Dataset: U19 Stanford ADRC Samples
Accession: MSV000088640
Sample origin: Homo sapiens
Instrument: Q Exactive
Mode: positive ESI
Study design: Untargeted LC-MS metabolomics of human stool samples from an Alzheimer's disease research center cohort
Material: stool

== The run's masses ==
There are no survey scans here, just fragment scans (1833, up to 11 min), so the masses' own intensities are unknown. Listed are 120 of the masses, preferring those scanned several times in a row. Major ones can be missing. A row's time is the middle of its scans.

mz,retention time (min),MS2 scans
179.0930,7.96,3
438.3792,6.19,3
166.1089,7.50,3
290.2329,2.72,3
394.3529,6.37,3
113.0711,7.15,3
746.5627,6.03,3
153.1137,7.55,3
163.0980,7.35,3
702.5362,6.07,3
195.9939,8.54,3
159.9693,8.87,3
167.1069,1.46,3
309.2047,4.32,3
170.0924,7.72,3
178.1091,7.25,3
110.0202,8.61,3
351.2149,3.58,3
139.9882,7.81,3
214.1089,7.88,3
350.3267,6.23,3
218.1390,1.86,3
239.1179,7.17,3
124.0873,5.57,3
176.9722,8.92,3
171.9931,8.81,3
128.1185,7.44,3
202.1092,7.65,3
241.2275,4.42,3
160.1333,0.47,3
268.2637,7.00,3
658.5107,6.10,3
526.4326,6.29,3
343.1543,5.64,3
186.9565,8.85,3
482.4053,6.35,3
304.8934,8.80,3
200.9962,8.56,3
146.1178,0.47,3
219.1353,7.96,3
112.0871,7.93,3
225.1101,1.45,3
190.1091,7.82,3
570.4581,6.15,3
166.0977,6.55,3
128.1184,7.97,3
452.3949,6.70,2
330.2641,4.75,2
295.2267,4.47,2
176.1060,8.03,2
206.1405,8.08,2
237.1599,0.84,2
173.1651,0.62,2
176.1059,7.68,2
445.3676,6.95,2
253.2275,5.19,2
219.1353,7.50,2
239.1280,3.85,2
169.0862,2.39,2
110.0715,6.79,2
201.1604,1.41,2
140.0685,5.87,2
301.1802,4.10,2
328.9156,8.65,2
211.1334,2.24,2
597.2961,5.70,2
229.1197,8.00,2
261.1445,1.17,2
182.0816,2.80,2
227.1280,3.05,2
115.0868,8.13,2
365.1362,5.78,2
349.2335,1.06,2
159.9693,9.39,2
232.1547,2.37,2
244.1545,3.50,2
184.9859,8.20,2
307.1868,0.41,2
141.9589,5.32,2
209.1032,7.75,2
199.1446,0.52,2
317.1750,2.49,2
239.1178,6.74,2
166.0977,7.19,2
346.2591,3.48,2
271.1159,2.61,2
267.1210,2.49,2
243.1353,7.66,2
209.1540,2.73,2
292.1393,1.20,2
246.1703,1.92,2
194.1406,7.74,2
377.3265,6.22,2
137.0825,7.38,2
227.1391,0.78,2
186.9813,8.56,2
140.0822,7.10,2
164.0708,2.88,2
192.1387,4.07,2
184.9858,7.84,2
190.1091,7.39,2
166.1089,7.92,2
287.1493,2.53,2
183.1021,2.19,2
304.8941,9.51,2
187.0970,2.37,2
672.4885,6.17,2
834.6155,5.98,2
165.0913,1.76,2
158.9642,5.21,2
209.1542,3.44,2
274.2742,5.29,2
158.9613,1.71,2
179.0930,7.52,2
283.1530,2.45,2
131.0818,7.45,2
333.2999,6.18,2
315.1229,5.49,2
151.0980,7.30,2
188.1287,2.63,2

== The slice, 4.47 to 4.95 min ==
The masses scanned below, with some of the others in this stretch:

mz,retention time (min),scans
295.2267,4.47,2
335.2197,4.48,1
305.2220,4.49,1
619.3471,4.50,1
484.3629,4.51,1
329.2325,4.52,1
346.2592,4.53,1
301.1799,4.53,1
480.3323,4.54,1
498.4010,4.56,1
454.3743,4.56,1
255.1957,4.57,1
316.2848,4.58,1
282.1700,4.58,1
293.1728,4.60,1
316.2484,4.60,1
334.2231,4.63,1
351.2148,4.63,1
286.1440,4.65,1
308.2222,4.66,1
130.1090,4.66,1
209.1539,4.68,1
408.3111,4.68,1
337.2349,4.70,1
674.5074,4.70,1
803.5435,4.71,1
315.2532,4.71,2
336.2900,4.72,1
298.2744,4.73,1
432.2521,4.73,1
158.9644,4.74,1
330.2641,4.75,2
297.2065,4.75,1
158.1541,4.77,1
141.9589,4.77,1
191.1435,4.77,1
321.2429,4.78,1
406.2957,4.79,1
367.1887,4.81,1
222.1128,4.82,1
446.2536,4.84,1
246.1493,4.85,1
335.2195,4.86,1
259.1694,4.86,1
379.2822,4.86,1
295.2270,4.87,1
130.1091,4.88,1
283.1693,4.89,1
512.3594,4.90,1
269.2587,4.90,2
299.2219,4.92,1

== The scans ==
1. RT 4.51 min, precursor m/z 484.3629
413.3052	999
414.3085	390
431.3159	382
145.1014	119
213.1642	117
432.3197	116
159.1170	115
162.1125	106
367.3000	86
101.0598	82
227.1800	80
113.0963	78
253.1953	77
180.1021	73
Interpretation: C27H50NO6+; most likely C27H46O6 as [M+NH4]+. No structure assigned. Class: Steroids and steroid derivatives.
Structure candidates for C27H46O6 [M+NH4]+, most likely first:
13% CC(CCC(O)C(C)C(=O)O)C1CCC2C3C(O)CC4CC(O)CCC4(C)C3CC(O)C12C
11% CC(CCCC(C)(O)C(=O)O)C1CCC2C3C(O)CC4CC(O)CCC4(C)C3CC(O)C12C
3% CC(CCC(O)C(C)C(=O)O)C1C(O)CC2C3C(O)CC4CC(O)CCC4(C)C3CCC21C
73% none of these
Peaks:
431.3159 C27H43O4+ (2 H2O + NH3 lost)
413.3052 C27H41O3+
367.3000 C26H39O+
253.1953 C19H25+
227.1800 C17H23+
213.1642 C16H21+
180.1021 C10H14NO2+
162.1125 C7H16NO3+
159.1170 C12H15+
145.1014 C11H13+
113.0963 C7H13O+
101.0598 C5H9O2+

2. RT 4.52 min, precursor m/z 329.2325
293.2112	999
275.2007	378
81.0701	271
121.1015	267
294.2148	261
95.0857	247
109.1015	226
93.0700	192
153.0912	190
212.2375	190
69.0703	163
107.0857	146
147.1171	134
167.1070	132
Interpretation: Composition C18H33O5+; not identified further. Class: Fatty Acyls.
Peaks:
293.2112 C18H29O3+ (2 H2O lost)
275.2007 C18H27O2+ (3 H2O lost)
167.1070 C10H15O2+ (C8H18O3 lost)
153.0912 C9H13O2+ (C9H20O3 lost)
147.1171 C11H15+
121.1015 C9H13+
109.1015 C8H13+
107.0857 C8H11+
95.0857 C7H11+
93.0700 C7H9+
81.0701 C6H9+
69.0703 C5H9+

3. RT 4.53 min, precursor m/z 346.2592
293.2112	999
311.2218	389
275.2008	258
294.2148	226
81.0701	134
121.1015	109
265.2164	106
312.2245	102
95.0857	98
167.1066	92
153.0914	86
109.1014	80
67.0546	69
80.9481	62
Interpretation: C18H36NO5+; most likely C18H32O5 as [M+NH4]+. No structure assigned. Class: Fatty Acyls.
Peaks:
311.2218 C18H31O4+ (H2O + NH3 lost)
293.2112 C18H29O3+ (2 H2O + NH3 lost)
275.2008 C18H27O2+
265.2164 C17H29O2+
167.1066 C10H15O2+
153.0914 C9H13O2+
121.1015 C9H13+
109.1014 C8H13+
95.0857 C7H11+
81.0701 C6H9+
67.0546 C5H7+

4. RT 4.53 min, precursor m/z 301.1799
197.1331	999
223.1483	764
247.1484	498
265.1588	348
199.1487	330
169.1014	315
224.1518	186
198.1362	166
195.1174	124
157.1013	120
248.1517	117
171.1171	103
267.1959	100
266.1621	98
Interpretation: Composition C19H25O3+; not identified further.
Peaks:
265.1588 C19H21O+ (2 H2O lost)
247.1484 C19H19+ (3 H2O lost)
223.1483 C17H19+ (C2H6O3 lost)
199.1487 C15H19+ (C4H6O3 lost)
197.1331 C15H17+ (C4H8O3 lost)
195.1174 C15H15+ (C4H10O3 lost)
171.1171 C13H15+ (C6H10O3 lost)
169.1014 C13H13+ (C6H12O3 lost)
157.1013 C12H13+ (C7H12O3 lost)

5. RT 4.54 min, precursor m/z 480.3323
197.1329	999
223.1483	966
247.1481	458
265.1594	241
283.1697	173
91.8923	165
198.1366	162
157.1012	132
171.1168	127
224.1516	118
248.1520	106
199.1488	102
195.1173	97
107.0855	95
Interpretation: C27H46NO6+; most likely C27H42O6 as [M+NH4]+. No structure assigned.
Peaks:
247.1481 C19H19+
223.1483 C17H19+
199.1488 C15H19+
197.1329 C15H17+
195.1173 C15H15+
171.1168 C13H15+
157.1012 C12H13+
107.0855 C8H11+

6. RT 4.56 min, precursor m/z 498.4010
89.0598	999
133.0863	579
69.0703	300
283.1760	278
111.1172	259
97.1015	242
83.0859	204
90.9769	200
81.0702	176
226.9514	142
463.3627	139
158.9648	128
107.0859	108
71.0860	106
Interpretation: C25H56NO8+; most likely C25H52O8 as [M+NH4]+. No structure assigned.
Structure candidates for C25H52O8 [M+NH4]+, most likely first:
8% CCCCCCCCCCCC(O)COCCOCCOCCOCCOCCOCCO (in silico)
5% CCCCCCCCCCC(O)CCOCCOCCOCCOCCOCCOCCO (in silico)
87% none of these
Peaks:
463.3627 C25H51O7+ (H2O + NH3 lost)
283.1760 C12H27O7+
133.0863 C6H13O3+
111.1172 C8H15+
107.0859 C8H11+
97.1015 C7H13+
89.0598 C4H9O2+
83.0859 C6H11+
81.0702 C6H9+
71.0860 C5H11+
69.0703 C5H9+

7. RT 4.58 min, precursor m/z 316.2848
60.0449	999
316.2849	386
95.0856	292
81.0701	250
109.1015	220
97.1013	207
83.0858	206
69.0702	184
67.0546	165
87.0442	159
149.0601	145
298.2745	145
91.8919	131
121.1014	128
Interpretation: Composition C18H38NO3+; not identified further.
Peaks:
316.2849 precursor
298.2745 C18H36NO2+ (H2O lost)
121.1014 C9H13+
109.1015 C8H13+
97.1013 C7H13+
95.0856 C7H11+
87.0442 C4H7O2+
83.0858 C6H11+
81.0701 C6H9+
69.0702 C5H9+
67.0546 C5H7+
60.0449 C2H6NO+

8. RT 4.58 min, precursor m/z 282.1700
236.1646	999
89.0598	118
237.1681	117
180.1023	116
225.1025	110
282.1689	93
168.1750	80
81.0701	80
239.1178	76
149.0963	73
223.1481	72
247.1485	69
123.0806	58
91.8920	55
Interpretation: Composition C15H24NO4+; not identified further.
Peaks:
282.1689 precursor
236.1646 C14H22NO2+ (CH2O2 lost)
180.1023 C10H14NO2+ (C5H10O2 lost)
168.1750 C11H22N+ (C4H2O4 lost)
149.0963 C10H13O+ (C5H11NO3 lost)
123.0806 C8H11O+ (C7H13NO3 lost)
81.0701 C6H9+

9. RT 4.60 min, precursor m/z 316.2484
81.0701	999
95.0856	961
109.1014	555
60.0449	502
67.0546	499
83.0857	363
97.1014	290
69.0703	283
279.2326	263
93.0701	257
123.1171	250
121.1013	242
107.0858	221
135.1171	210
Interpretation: Composition C17H34NO4+; not identified further.
Peaks:
135.1171 C10H15+
123.1171 C9H15+ (C8H19NO4 lost)
121.1013 C9H13+
109.1014 C8H13+
107.0858 C8H11+
97.1014 C7H13+
95.0856 C7H11+
93.0701 C7H9+
83.0857 C6H11+
81.0701 C6H9+
69.0703 C5H9+
67.0546 C5H7+

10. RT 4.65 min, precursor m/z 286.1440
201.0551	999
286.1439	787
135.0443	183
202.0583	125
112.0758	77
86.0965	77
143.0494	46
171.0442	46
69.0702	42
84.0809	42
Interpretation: C17H19NO3, seen as [M+H]+. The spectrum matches Piperine, O=C(C=CC=Cc1ccc2c(c1)OCO2)N1CCCCC1 (MSI level 2).
Peaks:
286.1439 precursor
201.0551 C12H9O3+ (*C(=O)C=CC=Cc1ccc2c(c1)OCO2)
171.0442 C11H7O2+ (C6H13NO lost)
143.0494 C10H7O+ (C7H13NO2 lost)
135.0443 C8H7O2+ (C9H13NO lost)
112.0758 C6H10NO+ (*C(=O)N1CCCCC1)
86.0965 C5H12N+ (*N1CCCCC1)
84.0809 C5H10N+ tetrahydropyridinium (piperidine type)
69.0702 C5H9+

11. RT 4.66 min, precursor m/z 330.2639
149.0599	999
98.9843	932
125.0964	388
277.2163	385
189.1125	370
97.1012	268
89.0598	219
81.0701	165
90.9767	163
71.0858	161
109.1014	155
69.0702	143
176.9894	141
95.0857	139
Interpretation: C18H36NO4+; most likely C18H32O4 as [M+NH4]+. No structure assigned.
Peaks:
277.2163 C18H29O2+ (2 H2O + NH3 lost)
189.1125 C9H17O4+ (C9H19N lost)
149.0599 C9H9O2+
125.0964 C8H13O+
109.1014 C8H13+
97.1012 C7H13+
95.0857 C7H11+
81.0701 C6H9+
71.0858 C5H11+
69.0702 C5H9+

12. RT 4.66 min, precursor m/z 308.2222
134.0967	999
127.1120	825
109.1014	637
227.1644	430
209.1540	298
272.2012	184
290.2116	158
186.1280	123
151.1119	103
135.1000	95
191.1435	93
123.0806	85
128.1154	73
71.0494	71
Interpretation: Composition C18H30NO3+; not identified further.
Peaks:
290.2116 C18H28NO2+ (H2O lost)
272.2012 C18H26NO+ (2 H2O lost)
227.1644 C13H23O3+ (C5H7N lost)
209.1540 C13H21O2+ (C5H9NO lost)
191.1435 C13H19O+ (C5H11NO2 lost)
151.1119 C10H15O+ (C8H15NO2 lost)
134.0967 C9H12N+ (C9H18O3 lost)
127.1120 C8H15O+ (C10H15NO2 lost)
123.0806 C8H11O+ (C10H19NO2 lost)
109.1014 C8H13+ (C10H17NO3 lost)
71.0494 C4H7O+

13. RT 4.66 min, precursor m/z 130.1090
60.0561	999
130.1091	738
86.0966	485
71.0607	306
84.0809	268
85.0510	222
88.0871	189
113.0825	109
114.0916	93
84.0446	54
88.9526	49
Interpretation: C4H12N5+; most likely C4H11N5 as [M+H]+. No structure assigned. Class: Organonitrogen compounds.
Peaks:
130.1091 precursor
113.0825 C4H9N4+ (NH3 lost)
88.0871 C3H10N3+ (CH2N2 lost)
71.0607 C3H7N2+ (CH5N3 lost)

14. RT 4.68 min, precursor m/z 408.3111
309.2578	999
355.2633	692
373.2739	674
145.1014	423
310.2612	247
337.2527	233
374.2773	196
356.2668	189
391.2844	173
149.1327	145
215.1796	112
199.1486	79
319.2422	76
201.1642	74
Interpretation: [M+NH4]+ of C24H38O4. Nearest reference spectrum 12-Ketolithocholic acid, OC(=O)CCC(C)C1CCC2C3CCC4CC(O)CCC4(C)C3CC(=O)C12C; the fit is partial, so an isomer is as likely.
Peaks:
391.2844 C24H39O4+ (NH3 lost)
373.2739 C24H37O3+ (H2O + NH3 lost)
355.2633 C24H35O2+ (2 H2O + NH3 lost)
337.2527 C24H33O+
309.2578 C23H33+
215.1796 C16H23+ (C8H19NO4 lost)
201.1642 C15H21+
199.1486 C15H19+
149.1327 C11H17+
145.1014 C11H13+

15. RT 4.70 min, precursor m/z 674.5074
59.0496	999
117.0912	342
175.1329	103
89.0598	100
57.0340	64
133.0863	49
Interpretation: [M+NH4]+ of C33H68O12: PPG (11), CC(O)COC(C)COC(C)COC(C)COC(C)COC(C)COC(C)COC(C)COC(C)COC(C)COC(C)CO. Class: Organooxygen compounds.
Structure candidates for C33H68O12 [M+NH4]+, most likely first:
92% PPG (11), CC(O)COC(C)COC(C)COC(C)COC(C)COC(C)COC(C)COC(C)COC(C)COC(C)COC(C)CO
8% none of these
Peaks:
175.1329 C9H19O3+
133.0863 C6H13O3+
117.0912 C6H13O2+
89.0598 C4H9O2+ (*COC(C)CO)
59.0496 C3H7O+
57.0340 C3H5O+

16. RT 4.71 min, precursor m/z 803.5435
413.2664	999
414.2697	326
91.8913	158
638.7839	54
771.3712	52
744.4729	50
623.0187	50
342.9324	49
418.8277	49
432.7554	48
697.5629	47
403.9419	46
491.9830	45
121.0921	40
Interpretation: Comes out with scan 14, and together they fit one molecule, C24H38O4, as [M+NH4]+ there and [2M+Na]+ here. So this ion is probably C48H76NaO8+.
Peaks:
413.2664 C24H38NaO4+

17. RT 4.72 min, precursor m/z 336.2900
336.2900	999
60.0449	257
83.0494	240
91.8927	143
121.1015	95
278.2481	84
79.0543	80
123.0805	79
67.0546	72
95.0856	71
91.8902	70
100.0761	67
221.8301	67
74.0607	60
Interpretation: Ion formula probably C21H38NO2+.
Peaks:
336.2900 precursor
278.2481 C18H32NO+ (C3H6O lost)
123.0805 C8H11O+
121.1015 C9H13+
100.0761 C5H10NO+
95.0856 C7H11+
83.0494 C5H7O+
79.0543 C6H7+
74.0607 C3H8NO+
67.0546 C5H7+
60.0449 C2H6NO+

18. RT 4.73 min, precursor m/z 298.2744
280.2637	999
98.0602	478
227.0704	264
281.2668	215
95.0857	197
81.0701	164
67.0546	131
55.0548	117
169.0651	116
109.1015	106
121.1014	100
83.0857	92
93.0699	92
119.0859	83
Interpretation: C18H36NO2+; most likely C18H35NO2 as [M+H]+. No structure assigned.
Peaks:
280.2637 C18H34NO+ (H2O lost)
121.1014 C9H13+
119.0859 C9H11+
109.1015 C8H13+ (C10H23NO2 lost)
98.0602 C5H8NO+
95.0857 C7H11+
93.0699 C7H9+
83.0857 C6H11+
81.0701 C6H9+
67.0546 C5H7+
55.0548 C4H7+

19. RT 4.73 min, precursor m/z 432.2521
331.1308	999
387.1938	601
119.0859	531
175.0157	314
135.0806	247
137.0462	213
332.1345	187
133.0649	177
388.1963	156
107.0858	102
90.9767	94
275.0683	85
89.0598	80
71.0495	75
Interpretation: Losses from the precursor: C2H7N to 387.1938. By mass alone: 119.0859 C9H11+, 107.0858 C8H11+, 89.0598 C4H9O2+, 71.0495 C4H7O+. Candidate ion formulas, none certain: C21H39NO6P+ 0.16.

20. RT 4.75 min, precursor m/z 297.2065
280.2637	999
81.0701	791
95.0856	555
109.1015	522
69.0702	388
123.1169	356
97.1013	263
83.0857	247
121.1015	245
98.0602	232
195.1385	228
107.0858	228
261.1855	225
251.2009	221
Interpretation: Composition C17H29O4+; not identified further.
Peaks:
261.1855 C17H25O2+ (2 H2O lost)
251.2009 C16H27O2+ (CH2O2 lost)
195.1385 C12H19O2+ (C5H10O2 lost)
123.1169 C9H15+ (C8H14O4 lost)
121.1015 C9H13+ (C8H16O4 lost)
109.1015 C8H13+ (C9H16O4 lost)
107.0858 C8H11+ (C9H18O4 lost)
97.1013 C7H13+
95.0856 C7H11+
83.0857 C6H11+
81.0701 C6H9+
69.0702 C5H9+

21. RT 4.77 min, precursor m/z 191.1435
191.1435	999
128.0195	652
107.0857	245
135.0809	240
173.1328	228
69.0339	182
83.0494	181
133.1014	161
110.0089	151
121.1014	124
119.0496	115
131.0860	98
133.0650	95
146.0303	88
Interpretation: Composition C13H19O+; not identified further.
Structure candidates for C13H18O [M+H]+, most likely first:
13% 4-[(E)-but-2-enylidene]-3,5,5-trimethylcyclohex-2-en-1-one, CC=CC=C1C(C)=CC(=O)CC1(C)C
13% Damascenone, CC=CC(=O)C1=C(C)C=CCC1(C)C
4% 1,5,9-trimethylbicyclo[4.3.1]deca-4,8-dien-3-one, CC1=CC(=O)CC2(C)CC1CC=C2C
4% 4,8,8a-trimethyl-1,4a,5,6-tetrahydronaphthalen-2-one, CC1=CC(=O)CC2(C)C(C)=CCCC12
3% 5,5,7-trimethyl-3,4,4a,6-tetrahydronaphthalen-2-one, CC1=CC2=CC(=O)CCC2C(C)(C)C1
63% none of these
Peaks:
191.1435 precursor
173.1328 C13H17+ (H2O lost)
135.0809 C9H11O+ (C4H8 lost)
133.1014 C10H13+ (C3H6O lost)
133.0650 C9H9O+ (C4H10 lost)
131.0860 C10H11+ (C3H8O lost)
121.1014 C9H13+ (C4H6O lost)
119.0496 C8H7O+ (C5H12 lost)
107.0857 C8H11+ (C5H8O lost)
83.0494 C5H7O+ (C8H12 lost)
69.0339 C4H5O+ (C9H14 lost)

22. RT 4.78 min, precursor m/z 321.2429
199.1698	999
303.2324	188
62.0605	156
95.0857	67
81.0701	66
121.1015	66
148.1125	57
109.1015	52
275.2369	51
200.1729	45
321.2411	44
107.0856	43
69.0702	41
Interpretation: Composition C20H33O3+; not identified further.
Peaks:
321.2411 precursor
303.2324 C20H31O2+ (H2O lost)
275.2369 C19H31O+ (CH2O2 lost)
199.1698 C12H23O2+ (C8H10O lost)
121.1015 C9H13+
109.1015 C8H13+
107.0856 C8H11+
95.0857 C7H11+
81.0701 C6H9+
69.0702 C5H9+

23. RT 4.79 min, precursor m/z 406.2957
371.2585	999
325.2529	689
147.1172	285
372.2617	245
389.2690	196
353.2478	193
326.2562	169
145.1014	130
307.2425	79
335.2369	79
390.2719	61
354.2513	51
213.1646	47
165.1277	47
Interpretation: Composition C24H40NO4+; not identified further.
Peaks:
389.2690 C24H37O4+ (NH3 lost)
371.2585 C24H35O3+ (H2O + NH3 lost)
353.2478 C24H33O2+ (2 H2O + NH3 lost)
335.2369 C24H31O+
325.2529 C23H33O+
307.2425 C23H31+
213.1646 C16H21+ (C8H19NO4 lost)
165.1277 C11H17O+
147.1172 C11H15+
145.1014 C11H13+

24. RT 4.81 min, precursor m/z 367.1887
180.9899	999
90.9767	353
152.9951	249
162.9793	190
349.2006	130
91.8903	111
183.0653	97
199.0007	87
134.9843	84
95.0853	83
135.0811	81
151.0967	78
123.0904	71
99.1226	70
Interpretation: C16H32O7P+; most likely C16H31O7P as [M+H]+. No structure assigned. Class: Organic phosphonic acids and derivatives. This scan alone may not settle the call.
Peaks:
199.0007 C4H8O7P+ (C12H24 lost)
183.0653 C9H11O4+
180.9899 C4H6O6P+ (C12H26O lost)
162.9793 C4H4O5P+
152.9951 C3H6O5P+
151.0967 C6H15O4+
135.0811 C9H11O+
134.9843 C3H4O4P+
95.0853 C7H11+

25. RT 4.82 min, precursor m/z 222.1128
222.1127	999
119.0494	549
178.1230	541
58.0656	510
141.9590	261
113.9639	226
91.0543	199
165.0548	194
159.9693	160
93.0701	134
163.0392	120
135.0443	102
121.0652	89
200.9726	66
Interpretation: Composition C12H16NO3+; not identified further.
Peaks:
222.1127 precursor
178.1230 C11H16NO+ (CO2 lost)
165.0548 C9H9O3+ (C3H7N lost)
163.0392 C9H7O3+ (C3H9N lost)
135.0443 C8H7O2+ (C4H9NO lost)
121.0652 C8H9O+ (C4H7NO2 lost)
119.0494 C8H7O+ (C4H9NO2 lost)
93.0701 C7H9+ (C5H7NO3 lost)
91.0543 C7H7+ (C5H9NO3 lost)
58.0656 C3H8N+ (C9H8O3 lost)

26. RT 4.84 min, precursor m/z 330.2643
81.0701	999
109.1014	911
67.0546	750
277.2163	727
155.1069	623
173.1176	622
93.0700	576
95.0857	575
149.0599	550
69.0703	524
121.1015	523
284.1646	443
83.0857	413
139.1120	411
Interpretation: C18H36NO4+; most likely C18H32O4 as [M+NH4]+. No structure assigned.
Peaks:
277.2163 C18H29O2+ (2 H2O + NH3 lost)
173.1176 C9H17O3+ (C9H19NO lost)
155.1069 C9H15O2+ (C9H21NO2 lost)
149.0599 C9H9O2+
139.1120 C9H15O+ (C9H21NO3 lost)
121.1015 C9H13+
109.1014 C8H13+
95.0857 C7H11+
93.0700 C7H9+
83.0857 C6H11+
81.0701 C6H9+
69.0703 C5H9+
67.0546 C5H7+

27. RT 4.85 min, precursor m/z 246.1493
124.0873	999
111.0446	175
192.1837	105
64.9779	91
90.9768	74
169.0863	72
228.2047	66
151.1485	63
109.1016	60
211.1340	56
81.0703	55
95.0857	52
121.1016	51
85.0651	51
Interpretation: By mass alone: 151.1485 C11H19+, 121.1016 C9H13+, 111.0446 C6H7O2+, 109.1016 C8H13+, 95.0857 C7H11+, 85.0651 C5H9O+, 81.0703 C6H9+.

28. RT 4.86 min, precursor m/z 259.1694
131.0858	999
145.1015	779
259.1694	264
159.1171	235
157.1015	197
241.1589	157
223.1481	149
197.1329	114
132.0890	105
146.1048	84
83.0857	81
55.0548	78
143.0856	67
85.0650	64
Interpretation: Composition C17H23O2+; not identified further.
Peaks:
259.1694 precursor
241.1589 C17H21O+ (H2O lost)
223.1481 C17H19+ (2 H2O lost)
197.1329 C15H17+ (C2H6O2 lost)
159.1171 C12H15+ (C5H8O2 lost)
157.1015 C12H13+ (C5H10O2 lost)
145.1015 C11H13+ (C6H10O2 lost)
143.0856 C11H11+ (C6H12O2 lost)
131.0858 C10H11+ (C7H12O2 lost)
85.0650 C5H9O+ (C12H14O lost)
83.0857 C6H11+ (C11H12O2 lost)
55.0548 C4H7+

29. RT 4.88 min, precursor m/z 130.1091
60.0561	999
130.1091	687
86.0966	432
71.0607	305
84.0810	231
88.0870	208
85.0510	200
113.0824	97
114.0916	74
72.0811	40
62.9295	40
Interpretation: C4H12N5+; most likely C4H11N5 as [M+H]+. No structure assigned. Class: Organonitrogen compounds.
Peaks:
130.1091 precursor
113.0824 C4H9N4+ (NH3 lost)
88.0870 C3H10N3+ (CH2N2 lost)
71.0607 C3H7N2+ (CH5N3 lost)

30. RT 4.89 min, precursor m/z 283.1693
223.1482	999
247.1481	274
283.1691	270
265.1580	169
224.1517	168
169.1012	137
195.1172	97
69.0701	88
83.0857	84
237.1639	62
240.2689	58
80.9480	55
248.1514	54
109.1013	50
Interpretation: Composition C19H23O2+; not identified further.
Peaks:
283.1691 precursor
265.1580 C19H21O+ (H2O lost)
247.1481 C19H19+ (2 H2O lost)
237.1639 C18H21+ (CH2O2 lost)
223.1482 C17H19+ (C2H4O2 lost)
195.1172 C15H15+ (C4H8O2 lost)
169.1012 C13H13+ (C6H10O2 lost)
109.1013 C8H13+ (C11H10O2 lost)
83.0857 C6H11+
69.0701 C5H9+

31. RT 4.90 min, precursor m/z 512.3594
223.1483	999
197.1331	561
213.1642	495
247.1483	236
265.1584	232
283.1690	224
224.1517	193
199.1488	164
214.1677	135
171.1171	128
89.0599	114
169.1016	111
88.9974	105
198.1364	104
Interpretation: By mass alone: 171.1171 C13H15+, 169.1016 C13H13+, 89.0599 C4H9O2+.

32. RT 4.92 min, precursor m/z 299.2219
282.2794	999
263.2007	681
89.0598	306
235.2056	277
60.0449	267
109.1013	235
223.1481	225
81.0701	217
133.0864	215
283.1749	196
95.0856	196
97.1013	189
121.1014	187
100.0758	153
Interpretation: Ion formula probably C17H31O4+.
Peaks:
263.2007 C17H27O2+ (2 H2O lost)
235.2056 C16H27O+ (CH2O2 + H2O lost)
121.1014 C9H13+ (C8H18O4 lost)
109.1013 C8H13+ (C9H18O4 lost)
97.1013 C7H13+
95.0856 C7H11+
81.0701 C6H9+

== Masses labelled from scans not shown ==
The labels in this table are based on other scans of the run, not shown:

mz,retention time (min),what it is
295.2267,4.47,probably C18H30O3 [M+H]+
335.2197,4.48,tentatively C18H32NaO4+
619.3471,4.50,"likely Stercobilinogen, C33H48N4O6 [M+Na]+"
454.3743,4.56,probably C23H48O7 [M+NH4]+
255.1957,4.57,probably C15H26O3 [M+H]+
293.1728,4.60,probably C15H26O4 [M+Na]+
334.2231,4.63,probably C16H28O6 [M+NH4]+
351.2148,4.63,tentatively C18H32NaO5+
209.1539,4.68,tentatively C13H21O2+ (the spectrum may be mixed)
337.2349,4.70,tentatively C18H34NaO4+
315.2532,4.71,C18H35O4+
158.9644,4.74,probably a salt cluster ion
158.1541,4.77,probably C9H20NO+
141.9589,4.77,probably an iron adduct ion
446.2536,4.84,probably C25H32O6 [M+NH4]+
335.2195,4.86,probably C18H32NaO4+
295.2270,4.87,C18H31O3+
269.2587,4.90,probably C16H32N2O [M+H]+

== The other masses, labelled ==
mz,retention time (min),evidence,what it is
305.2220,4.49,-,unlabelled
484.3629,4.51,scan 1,probably C27H46O6 [M+NH4]+
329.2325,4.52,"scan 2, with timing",probably [M+H]+ of the molecule that gives 346.2592 (C18H32O5)
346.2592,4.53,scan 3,probably C18H32O5 [M+NH4]+
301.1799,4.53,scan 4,C19H25O3+
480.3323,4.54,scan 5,probably C27H42O6 [M+NH4]+
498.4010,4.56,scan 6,probably C25H52O8 [M+NH4]+
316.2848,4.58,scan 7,C18H38NO3+
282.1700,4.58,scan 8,C15H24NO4+
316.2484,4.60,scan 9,C17H34NO4+
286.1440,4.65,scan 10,"putatively Piperine, C17H19NO3 [M+H]+"
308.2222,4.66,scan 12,C18H30NO3+
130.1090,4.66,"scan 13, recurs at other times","probably C4H11N5 [M+H]+ (perhaps background, or a peak's tail)"
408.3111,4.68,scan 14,"tentatively 12-Ketolithocholic acid or an isomer, C24H38O4 [M+NH4]+"
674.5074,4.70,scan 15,"PPG (11), C33H68O12 [M+NH4]+, usually a lab contaminant"
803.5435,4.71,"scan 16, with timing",probably [2M+Na]+ of the molecule that gives 408.3111 (tentatively 12-Ketolithocholic acid or an isomer)
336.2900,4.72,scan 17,tentatively C21H38NO2+
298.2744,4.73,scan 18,probably C18H35NO2 [M+H]+
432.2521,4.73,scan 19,unlabelled
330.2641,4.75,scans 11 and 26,probably C18H32O4 [M+NH4]+
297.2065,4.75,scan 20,C17H29O4+
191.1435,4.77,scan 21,C13H19O+
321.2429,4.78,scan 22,C20H33O3+
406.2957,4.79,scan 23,C24H40NO4+
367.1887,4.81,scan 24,probably C16H31O7P [M+H]+
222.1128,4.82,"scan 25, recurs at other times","C12H16NO3+ (perhaps background, or a peak's tail)"
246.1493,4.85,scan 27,unlabelled
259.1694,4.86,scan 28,C17H23O2+
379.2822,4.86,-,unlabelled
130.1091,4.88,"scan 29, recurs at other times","probably C4H11N5 [M+H]+ (perhaps background, or a peak's tail)"
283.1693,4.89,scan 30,C19H23O2+
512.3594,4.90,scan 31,unlabelled
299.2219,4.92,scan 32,tentatively C17H31O4+

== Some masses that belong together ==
- At 4.53 min, 2 masses probably come from one molecule, C18H32O5: 346.2592 [M+NH4]+ and 329.2325 [M+H]+.
- At 4.68 min, 2 masses probably come from one molecule, tentatively 12-Ketolithocholic acid or an isomer (C24H38O4): 408.3111 [M+NH4]+ and 803.5435 [2M+Na]+.